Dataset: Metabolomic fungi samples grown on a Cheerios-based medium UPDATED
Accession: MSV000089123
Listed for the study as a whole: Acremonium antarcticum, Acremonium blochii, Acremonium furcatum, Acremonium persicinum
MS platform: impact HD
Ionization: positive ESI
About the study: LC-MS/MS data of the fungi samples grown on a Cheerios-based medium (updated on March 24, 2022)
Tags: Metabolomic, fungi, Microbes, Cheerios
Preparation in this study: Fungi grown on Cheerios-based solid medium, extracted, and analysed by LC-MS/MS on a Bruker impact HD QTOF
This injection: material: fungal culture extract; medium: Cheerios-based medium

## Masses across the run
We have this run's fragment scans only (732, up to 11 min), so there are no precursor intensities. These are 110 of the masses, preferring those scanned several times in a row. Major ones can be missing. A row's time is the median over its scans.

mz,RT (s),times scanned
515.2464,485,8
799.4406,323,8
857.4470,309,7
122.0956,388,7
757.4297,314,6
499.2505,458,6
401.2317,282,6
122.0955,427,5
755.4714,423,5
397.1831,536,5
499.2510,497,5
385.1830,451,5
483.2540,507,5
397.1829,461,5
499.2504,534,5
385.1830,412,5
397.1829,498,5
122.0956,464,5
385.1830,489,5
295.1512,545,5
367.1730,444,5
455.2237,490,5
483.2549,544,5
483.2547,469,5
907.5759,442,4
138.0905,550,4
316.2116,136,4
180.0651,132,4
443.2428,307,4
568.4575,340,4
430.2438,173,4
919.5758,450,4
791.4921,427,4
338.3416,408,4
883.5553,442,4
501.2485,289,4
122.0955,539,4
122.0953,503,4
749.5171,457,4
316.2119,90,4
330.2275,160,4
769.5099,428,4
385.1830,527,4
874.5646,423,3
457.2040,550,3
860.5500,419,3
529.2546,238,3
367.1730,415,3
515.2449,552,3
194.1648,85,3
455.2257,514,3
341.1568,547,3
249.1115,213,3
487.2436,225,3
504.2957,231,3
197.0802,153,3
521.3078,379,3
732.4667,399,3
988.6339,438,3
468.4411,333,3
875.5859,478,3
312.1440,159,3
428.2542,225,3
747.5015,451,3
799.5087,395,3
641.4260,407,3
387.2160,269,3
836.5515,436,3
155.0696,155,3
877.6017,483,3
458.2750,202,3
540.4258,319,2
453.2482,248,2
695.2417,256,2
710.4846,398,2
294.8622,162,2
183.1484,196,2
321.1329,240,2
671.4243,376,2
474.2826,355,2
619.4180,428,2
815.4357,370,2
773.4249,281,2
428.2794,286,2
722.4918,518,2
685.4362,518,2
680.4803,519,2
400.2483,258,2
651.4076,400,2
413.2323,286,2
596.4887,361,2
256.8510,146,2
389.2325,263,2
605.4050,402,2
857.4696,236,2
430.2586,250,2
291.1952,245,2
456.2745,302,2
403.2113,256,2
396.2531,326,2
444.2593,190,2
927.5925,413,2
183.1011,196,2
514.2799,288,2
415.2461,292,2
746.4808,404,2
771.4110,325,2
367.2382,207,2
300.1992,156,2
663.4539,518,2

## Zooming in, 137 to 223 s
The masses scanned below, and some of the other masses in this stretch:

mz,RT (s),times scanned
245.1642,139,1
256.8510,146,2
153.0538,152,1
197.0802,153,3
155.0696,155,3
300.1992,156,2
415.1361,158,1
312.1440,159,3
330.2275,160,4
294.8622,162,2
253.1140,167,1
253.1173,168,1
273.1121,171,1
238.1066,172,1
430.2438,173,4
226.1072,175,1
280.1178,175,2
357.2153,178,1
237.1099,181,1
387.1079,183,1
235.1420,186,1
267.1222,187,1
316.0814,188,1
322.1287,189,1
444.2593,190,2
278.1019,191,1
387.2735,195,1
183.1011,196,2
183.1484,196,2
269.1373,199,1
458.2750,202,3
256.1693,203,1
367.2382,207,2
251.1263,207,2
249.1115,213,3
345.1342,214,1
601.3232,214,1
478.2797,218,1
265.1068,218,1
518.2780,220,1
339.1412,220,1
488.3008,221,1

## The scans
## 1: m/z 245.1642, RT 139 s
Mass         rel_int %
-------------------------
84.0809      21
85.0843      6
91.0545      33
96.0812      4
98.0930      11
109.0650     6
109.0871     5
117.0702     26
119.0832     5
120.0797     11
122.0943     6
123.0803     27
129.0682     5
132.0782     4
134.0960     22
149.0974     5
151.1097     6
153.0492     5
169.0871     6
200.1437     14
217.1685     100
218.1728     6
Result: Likely formula C15H20N2O ([M+H]+, ion C15H21N2O+).
Structure candidates for C15H20N2O [M+H]+, most likely first:
Verruculotoxin, OC1=NC(Cc2ccccc2)CN2CCCCC12, p=35%
other, p=65%
Assigned peaks:
84.0809 C5H10N+
91.0545 C7H7+
96.0812 C6H10N+
109.0650 C7H9O+
117.0702 C9H9+
120.0797 C8H10N+
129.0682 C10H9+
134.0960 C9H12N+
200.1437 C14H18N+
217.1685 C14H21N2+

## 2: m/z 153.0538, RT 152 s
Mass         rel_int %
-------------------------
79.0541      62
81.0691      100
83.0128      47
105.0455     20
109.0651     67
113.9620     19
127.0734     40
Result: Likely formula C8H8O3 ([M+H]+, ion C8H9O3+).
Structure candidates for C8H8O3 [M+H]+, most likely first:
Tetrahydrophthalic anhydride, O=C1OC(=O)C2CC=CCC12, p=28%
other, p=72%
Assigned peaks:
79.0541 C6H7+
81.0691 C6H9+
83.0128 C4H3O2+
109.0651 C7H9O+

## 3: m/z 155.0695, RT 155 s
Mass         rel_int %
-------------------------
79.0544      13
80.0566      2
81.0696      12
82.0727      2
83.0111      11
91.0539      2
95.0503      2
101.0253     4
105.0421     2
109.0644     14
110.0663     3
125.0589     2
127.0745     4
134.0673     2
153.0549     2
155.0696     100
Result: Likely formula C8H10O3 ([M+H]+, ion C8H11O3+). Class: Pyrans.
Assigned peaks:
79.0544 C6H7+
81.0696 C6H9+
91.0539 C7H7+
109.0644 C7H9O+
125.0589 C7H9O2+
127.0745 C7H11O2+
155.0696 C8H11O3+ precursor

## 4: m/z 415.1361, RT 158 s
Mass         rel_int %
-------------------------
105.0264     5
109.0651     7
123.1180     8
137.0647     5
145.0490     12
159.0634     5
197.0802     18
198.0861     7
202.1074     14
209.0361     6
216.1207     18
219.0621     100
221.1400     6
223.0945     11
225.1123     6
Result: The ion is C20H24NaO8+.
Assigned peaks:
109.0651 C7H9O+
145.0490 C6H9O4+
159.0634 C5H12NaO4+
197.0802 C10H13O4+
219.0621 C10H12NaO4+
225.1123 C12H17O4+

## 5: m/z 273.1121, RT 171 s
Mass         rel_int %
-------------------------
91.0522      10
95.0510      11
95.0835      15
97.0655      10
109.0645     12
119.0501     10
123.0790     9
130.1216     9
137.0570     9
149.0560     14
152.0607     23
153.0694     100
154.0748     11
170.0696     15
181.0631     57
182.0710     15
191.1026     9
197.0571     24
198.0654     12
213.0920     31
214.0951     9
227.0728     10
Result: Likely formula C16H16O4 ([M+H]+, ion C16H17O4+).
Structure candidates for C16H16O4 [M+H]+, most likely first:
COc1ccc(C=Cc2ccc(OC)c(O)c2)cc1O, p=10%
3,3'-dimethoxystilbene-4,4'-diol, COc1cc(C=Cc2ccc(O)c(OC)c2)ccc1O, p=8%
COc1ccc(C=Cc2ccc(O)c(OC)c2)cc1O (in silico), p=3%
other, p=79%
Assigned peaks:
97.0655 C6H9O+
109.0645 C7H9O+
152.0607 C12H8+•
153.0694 C12H9+
181.0631 C13H9O+
182.0710 C13H10O+•
198.0654 C13H10O2+•
213.0920 C14H13O2+

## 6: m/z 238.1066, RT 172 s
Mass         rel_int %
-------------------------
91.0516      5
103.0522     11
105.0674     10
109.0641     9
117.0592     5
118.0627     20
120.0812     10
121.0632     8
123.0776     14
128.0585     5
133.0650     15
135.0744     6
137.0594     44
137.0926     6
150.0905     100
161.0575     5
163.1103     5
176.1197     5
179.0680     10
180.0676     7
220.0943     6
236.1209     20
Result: Likely formula C12H15NO4 ([M+H]+, ion C12H16NO4+). Class: Carboxylic acids and derivatives.
Assigned peaks:
109.0641 C7H9O+
120.0812 C8H10N+
121.0632 C8H9O+
133.0650 C9H9O+
137.0594 C8H9O2+
150.0905 C9H12NO+
163.1103 C11H15O+

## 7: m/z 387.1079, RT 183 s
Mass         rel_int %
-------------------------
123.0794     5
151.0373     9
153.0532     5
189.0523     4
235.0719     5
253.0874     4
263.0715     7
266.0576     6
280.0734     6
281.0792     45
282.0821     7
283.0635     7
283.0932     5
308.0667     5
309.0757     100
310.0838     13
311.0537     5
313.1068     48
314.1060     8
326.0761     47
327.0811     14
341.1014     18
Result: Likely formula C20H18O8 ([M+H]+, ion C20H19O8+).
Assigned peaks:
151.0373 C8H7O3+
153.0532 C8H9O3+
263.0715 C17H11O3+
281.0792 C17H13O4+
309.0757 C18H13O5+
310.0838 C18H14O5+•
311.0537 C17H11O6+
313.1068 C18H17O5+
326.0761 C18H14O6+•
341.1014 C19H17O6+

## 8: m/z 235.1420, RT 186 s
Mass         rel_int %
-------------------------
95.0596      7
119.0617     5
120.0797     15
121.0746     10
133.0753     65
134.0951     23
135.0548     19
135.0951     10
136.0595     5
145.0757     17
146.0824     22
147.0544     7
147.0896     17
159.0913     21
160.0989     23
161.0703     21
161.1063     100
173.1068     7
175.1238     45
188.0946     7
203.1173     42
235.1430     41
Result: [M+H]+ of C13H18N2O2; best candidate, uncertain: Fungerin, COC(=O)C=Cc1ncn(C)c1CC=C(C)C.
Structure candidates for C13H18N2O2 [M+H]+, most likely first:
Fungerin, COC(=O)C=Cc1ncn(C)c1CC=C(C)C, p=52%
COC(=O)C1CC(C)=C(C)CC1c1cnc[nH]1, p=3%
other, p=45%
Assigned peaks:
95.0596 C5H7N2+
120.0797 C8H10N+
121.0746 C7H9N2+
133.0753 C8H9N2+
134.0951 C9H12N+
135.0548 C7H7N2O+
145.0757 C9H9N2+
146.0824 C9H10N2+•
147.0544 C8H7N2O+
159.0913 C10H11N2+
160.0989 C10H12N2+•
161.0703 C9H9N2O+
161.1063 C10H13N2+
173.1068 C11H13N2+
203.1173 C12H15N2O+
235.1430 C13H19N2O2+ precursor

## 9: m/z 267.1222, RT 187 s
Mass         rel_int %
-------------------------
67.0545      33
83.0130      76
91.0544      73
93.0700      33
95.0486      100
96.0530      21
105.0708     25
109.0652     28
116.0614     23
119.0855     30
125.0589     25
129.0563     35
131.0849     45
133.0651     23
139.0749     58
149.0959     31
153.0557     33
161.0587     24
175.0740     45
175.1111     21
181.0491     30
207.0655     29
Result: Likely formula C14H18O5 ([M+H]+, ion C14H19O5+).
Structure candidates for C14H18O5 [M+H]+, most likely first:
5-hydroxyvertinolide, CC=CC=CC(=O)CC(O)C1(C)OC(=O)C(C)=C1O, p=11%
other, p=89%
Assigned peaks:
67.0545 C5H7+
83.0130 C4H3O2+
91.0544 C7H7+
93.0700 C7H9+
95.0486 C6H7O+
109.0652 C7H9O+
116.0614 C9H8+•
119.0855 C9H11+
125.0589 C7H9O2+
131.0849 C10H11+
133.0651 C9H9O+
139.0749 C8H11O2+
149.0959 C10H13O+
161.0587 C10H9O2+
175.0740 C11H11O2+
175.1111 C12H15O+
181.0491 C9H9O4+
207.0655 C11H11O4+

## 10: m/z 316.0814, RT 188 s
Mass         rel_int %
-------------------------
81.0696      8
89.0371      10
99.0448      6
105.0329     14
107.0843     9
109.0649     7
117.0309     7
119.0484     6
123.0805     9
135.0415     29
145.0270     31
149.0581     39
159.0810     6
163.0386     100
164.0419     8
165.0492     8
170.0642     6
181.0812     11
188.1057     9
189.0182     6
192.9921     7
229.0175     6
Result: The ion is C16H14NO6+.
Assigned peaks:
81.0696 C6H9+
89.0371 C7H5+
99.0448 C5H7O2+
105.0329 C7H5O+
109.0649 C7H9O+
119.0484 C8H7O+
145.0270 C9H5O2+
149.0581 C9H9O2+
159.0810 C11H11O+
163.0386 C9H7O3+

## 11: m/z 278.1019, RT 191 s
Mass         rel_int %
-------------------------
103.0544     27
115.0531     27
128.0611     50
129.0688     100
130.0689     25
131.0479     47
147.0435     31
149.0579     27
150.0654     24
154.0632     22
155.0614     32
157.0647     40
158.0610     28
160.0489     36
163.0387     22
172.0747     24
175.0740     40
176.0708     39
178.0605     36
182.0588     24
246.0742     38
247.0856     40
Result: Likely formula C14H15NO5 ([M+H]+, ion C14H16NO5+).
Structure candidates for C14H15NO5 [M+H]+, most likely first:
Triticone A, C=C1C(=O)C2(C(=O)N1OC)C(=CCC)C=CC(=O)C2O, p=36%
other, p=64%
Assigned peaks:
103.0544 C8H7+
115.0531 C9H7+
128.0611 C10H8+•
129.0688 C10H9+
131.0479 C9H7O+
147.0435 C9H7O2+
154.0632 C8H10O3+•
157.0647 C11H9O+
163.0387 C9H7O3+
172.0747 C11H10NO+
175.0740 C11H11O2+
176.0708 C10H10NO2+
182.0588 C12H8NO+
246.0742 C13H12NO4+

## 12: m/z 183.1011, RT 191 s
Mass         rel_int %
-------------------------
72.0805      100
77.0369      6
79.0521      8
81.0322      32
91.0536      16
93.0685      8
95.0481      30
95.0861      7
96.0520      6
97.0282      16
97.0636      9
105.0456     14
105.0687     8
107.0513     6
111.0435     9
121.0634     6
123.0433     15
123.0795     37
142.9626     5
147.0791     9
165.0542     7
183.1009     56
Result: Best ion formula, uncertain: C10H15O3+.
Assigned peaks:
81.0322 C5H5O+
91.0536 C7H7+
93.0685 C7H9+
95.0481 C6H7O+
95.0861 C7H11+
97.0282 C5H5O2+
97.0636 C6H9O+
105.0687 C8H9+
111.0435 C6H7O2+
121.0634 C8H9O+
147.0791 C10H11O+
183.1009 C10H15O3+ precursor

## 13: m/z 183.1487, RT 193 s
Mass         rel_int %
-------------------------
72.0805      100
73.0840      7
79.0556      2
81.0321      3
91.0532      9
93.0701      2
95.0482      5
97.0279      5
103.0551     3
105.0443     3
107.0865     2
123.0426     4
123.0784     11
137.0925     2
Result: The ion is C10H19N2O+. A better scan would help confirm this.
Assigned peaks:
72.0805 C4H10N+
91.0532 C7H7+
95.0482 C6H7O+

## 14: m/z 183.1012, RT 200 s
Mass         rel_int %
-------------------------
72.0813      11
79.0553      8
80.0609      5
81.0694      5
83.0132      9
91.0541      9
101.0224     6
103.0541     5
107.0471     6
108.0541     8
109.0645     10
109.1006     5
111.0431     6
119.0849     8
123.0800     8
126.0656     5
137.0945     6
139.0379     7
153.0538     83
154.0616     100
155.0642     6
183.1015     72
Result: Likely formula C10H14O3 ([M+H]+, ion C10H15O3+). Class: Pyrans.
Assigned peaks:
81.0694 C6H9+
83.0132 C4H3O2+
91.0541 C7H7+
101.0224 C4H5O3+
103.0541 C8H7+
109.0645 C7H9O+
109.1006 C8H13+
111.0431 C6H7O2+
119.0849 C9H11+
137.0945 C9H13O+
139.0379 C7H7O3+
153.0538 C8H9O3+
154.0616 C8H10O3+•
183.1015 C10H15O3+ precursor

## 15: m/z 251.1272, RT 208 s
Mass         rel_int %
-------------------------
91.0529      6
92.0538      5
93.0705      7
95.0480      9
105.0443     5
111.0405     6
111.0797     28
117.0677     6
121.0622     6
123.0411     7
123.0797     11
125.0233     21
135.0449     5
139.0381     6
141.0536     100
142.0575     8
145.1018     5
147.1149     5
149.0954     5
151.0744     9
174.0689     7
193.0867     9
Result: Likely formula C14H18O4 ([M+H]+, ion C14H19O4+).
Assigned peaks:
91.0529 C7H7+
93.0705 C7H9+
95.0480 C6H7O+
111.0797 C7H11O+
125.0233 C6H5O3+
135.0449 C8H7O2+
139.0381 C7H7O3+
141.0536 C7H9O3+
145.1018 C11H13+
149.0954 C10H13O+
151.0744 C9H11O2+
193.0867 C11H13O3+

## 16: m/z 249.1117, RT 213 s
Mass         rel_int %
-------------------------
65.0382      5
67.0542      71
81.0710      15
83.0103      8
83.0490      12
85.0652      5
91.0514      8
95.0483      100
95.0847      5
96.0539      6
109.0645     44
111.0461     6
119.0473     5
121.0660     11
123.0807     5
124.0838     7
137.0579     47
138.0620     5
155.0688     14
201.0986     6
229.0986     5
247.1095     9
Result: Likely formula C14H16O4 ([M+H]+, ion C14H17O4+). A better scan would help confirm this.
Assigned peaks:
65.0382 C5H5+
67.0542 C5H7+
83.0490 C5H7O+
85.0652 C5H9O+
95.0483 C6H7O+
95.0847 C7H11+
109.0645 C7H9O+
155.0688 C8H11O3+

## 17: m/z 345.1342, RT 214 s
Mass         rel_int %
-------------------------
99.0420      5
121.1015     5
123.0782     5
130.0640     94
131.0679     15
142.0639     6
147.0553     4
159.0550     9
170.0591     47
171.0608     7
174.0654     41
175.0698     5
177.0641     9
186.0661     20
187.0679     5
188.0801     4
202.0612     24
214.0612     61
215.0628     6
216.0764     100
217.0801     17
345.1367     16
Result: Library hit: Glyantrypine; C20H16N4O2; [M+H]+; O=c1c2ccccc2nc2n1C(Cc1c[nH]c3ccccc13)C(O)=NC2. (Diazanaphthalenes).
Assigned peaks:
130.0640 C9H8N+ indolylmethyl (quinolinium)
142.0639 C10H8N+
147.0553 C8H7N2O+
159.0550 C9H7N2O+
170.0591 C11H8NO+
174.0654 C9H8N3O+
177.0641 C9H9N2O2+
186.0661 C10H8N3O+
188.0801 C10H10N3O+
202.0612 C10H8N3O2+
214.0612 C11H8N3O2+
216.0764 C11H10N3O2+
345.1367 C20H17N4O2+ precursor

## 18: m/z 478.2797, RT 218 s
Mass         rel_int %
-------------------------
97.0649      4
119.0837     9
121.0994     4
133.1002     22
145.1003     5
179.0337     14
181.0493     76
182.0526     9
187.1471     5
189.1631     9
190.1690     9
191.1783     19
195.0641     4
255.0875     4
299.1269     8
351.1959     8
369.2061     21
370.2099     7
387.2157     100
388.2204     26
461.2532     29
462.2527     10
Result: Likely formula C26H36O7 ([M+NH4]+, ion C26H40NO7+). Class: Benzofurans.
Assigned peaks:
97.0649 C6H9O+
133.1002 C10H13+
145.1003 C11H13+
179.0337 C9H7O4+
181.0493 C9H9O4+
187.1471 C14H19+
189.1631 C14H21+
191.1783 C14H23+
351.1959 C23H27O3+
369.2061 C23H29O4+
387.2157 C23H31O5+
461.2532 C26H37O7+

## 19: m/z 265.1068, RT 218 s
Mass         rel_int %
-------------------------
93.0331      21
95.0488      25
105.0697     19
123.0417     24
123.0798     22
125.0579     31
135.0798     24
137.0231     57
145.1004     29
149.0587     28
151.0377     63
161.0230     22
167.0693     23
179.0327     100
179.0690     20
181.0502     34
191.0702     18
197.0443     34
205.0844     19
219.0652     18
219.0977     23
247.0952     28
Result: The ion is C14H17O5+.
Assigned peaks:
93.0331 C6H5O+
95.0488 C6H7O+
105.0697 C8H9+
135.0798 C9H11O+
137.0231 C7H5O3+
145.1004 C11H13+
149.0587 C9H9O2+
151.0377 C8H7O3+
161.0230 C9H5O3+
167.0693 C9H11O3+
179.0327 C9H7O4+
179.0690 C10H11O3+
181.0502 C9H9O4+
191.0702 C11H11O3+
197.0443 C9H9O5+
205.0844 C12H13O3+
219.0652 C12H11O4+
247.0952 C14H15O4+

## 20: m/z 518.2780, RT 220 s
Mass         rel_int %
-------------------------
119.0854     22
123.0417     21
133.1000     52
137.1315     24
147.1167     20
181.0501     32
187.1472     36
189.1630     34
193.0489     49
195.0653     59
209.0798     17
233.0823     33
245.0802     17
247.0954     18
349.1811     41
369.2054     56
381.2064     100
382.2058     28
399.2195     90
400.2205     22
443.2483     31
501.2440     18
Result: Low-mass fragments fit 147.1167 C11H15+, 119.0854 C9H11+. No formula scored well. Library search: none.

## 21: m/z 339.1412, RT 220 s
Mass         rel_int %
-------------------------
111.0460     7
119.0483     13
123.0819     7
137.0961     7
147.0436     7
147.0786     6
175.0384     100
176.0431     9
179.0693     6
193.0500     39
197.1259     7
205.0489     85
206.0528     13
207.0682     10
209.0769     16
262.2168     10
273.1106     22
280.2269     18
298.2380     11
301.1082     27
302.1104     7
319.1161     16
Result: Best ion formula, uncertain: C15H24NaO7+. This spectrum alone may not be enough to confirm it.

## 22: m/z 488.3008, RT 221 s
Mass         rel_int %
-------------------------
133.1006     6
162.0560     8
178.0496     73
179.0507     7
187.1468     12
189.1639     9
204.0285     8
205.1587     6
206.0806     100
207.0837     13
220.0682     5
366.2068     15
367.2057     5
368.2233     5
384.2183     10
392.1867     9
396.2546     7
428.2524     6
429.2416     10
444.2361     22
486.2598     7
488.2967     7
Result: Best ion formula, uncertain: C28H42NO6+.
Assigned peaks:
133.1006 C10H13+
178.0496 C9H8NO3+
187.1468 C14H19+
189.1639 C14H21+
204.0285 C10H6NO4+
205.1587 C14H21O+
206.0806 C11H12NO3+
368.2233 C23H30NO3+
384.2183 C23H30NO4+
396.2546 C25H34NO3+
444.2361 C25H34NO6+
488.2967 C28H42NO6+ precursor

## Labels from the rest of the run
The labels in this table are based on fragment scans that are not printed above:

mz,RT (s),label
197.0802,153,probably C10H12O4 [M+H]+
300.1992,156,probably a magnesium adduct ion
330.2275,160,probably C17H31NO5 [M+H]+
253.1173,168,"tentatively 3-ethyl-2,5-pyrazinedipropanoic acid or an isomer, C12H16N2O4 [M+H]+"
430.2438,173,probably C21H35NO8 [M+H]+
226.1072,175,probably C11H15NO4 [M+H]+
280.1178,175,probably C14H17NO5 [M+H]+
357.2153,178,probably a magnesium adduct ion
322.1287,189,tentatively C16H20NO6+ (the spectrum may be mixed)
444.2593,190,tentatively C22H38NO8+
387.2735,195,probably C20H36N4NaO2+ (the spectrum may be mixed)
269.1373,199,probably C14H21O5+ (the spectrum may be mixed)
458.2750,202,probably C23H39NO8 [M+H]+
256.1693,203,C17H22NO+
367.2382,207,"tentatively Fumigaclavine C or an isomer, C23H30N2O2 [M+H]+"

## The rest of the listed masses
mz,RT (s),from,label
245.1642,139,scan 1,probably C15H20N2O [M+H]+
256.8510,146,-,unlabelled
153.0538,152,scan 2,probably C8H8O3 [M+H]+
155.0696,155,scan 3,probably C8H10O3 [M+H]+
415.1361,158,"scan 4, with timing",probably [2M+Na]+ of the molecule that gives 197.0802 (C10H12O4)
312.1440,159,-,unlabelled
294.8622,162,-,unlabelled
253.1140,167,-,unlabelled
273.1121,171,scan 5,probably C16H16O4 [M+H]+
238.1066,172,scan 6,probably C12H15NO4 [M+H]+
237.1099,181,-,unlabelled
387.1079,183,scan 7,probably C20H18O8 [M+H]+
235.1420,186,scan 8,"tentatively Fungerin, C13H18N2O2 [M+H]+"
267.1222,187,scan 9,probably C14H18O5 [M+H]+
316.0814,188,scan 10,C16H14NO6+
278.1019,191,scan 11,probably C14H15NO5 [M+H]+
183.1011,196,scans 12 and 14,probably C10H14O3 [M+H]+
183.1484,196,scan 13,probably C10H19N2O+
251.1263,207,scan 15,probably C14H18O4 [M+H]+
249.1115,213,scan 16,probably C14H16O4 [M+H]+
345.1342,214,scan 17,"putatively Glyantrypine, C20H16N4O2 [M+H]+"
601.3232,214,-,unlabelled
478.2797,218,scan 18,probably C26H36O7 [M+NH4]+
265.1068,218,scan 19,C14H17O5+
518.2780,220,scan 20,unlabelled
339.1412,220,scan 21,tentatively C15H24NaO7+
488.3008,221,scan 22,tentatively C28H42NO6+

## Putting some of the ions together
- At 153 s, 2 masses probably come from one molecule, C10H12O4: 197.0802 [M+H]+ and 415.1361 [2M+Na]+.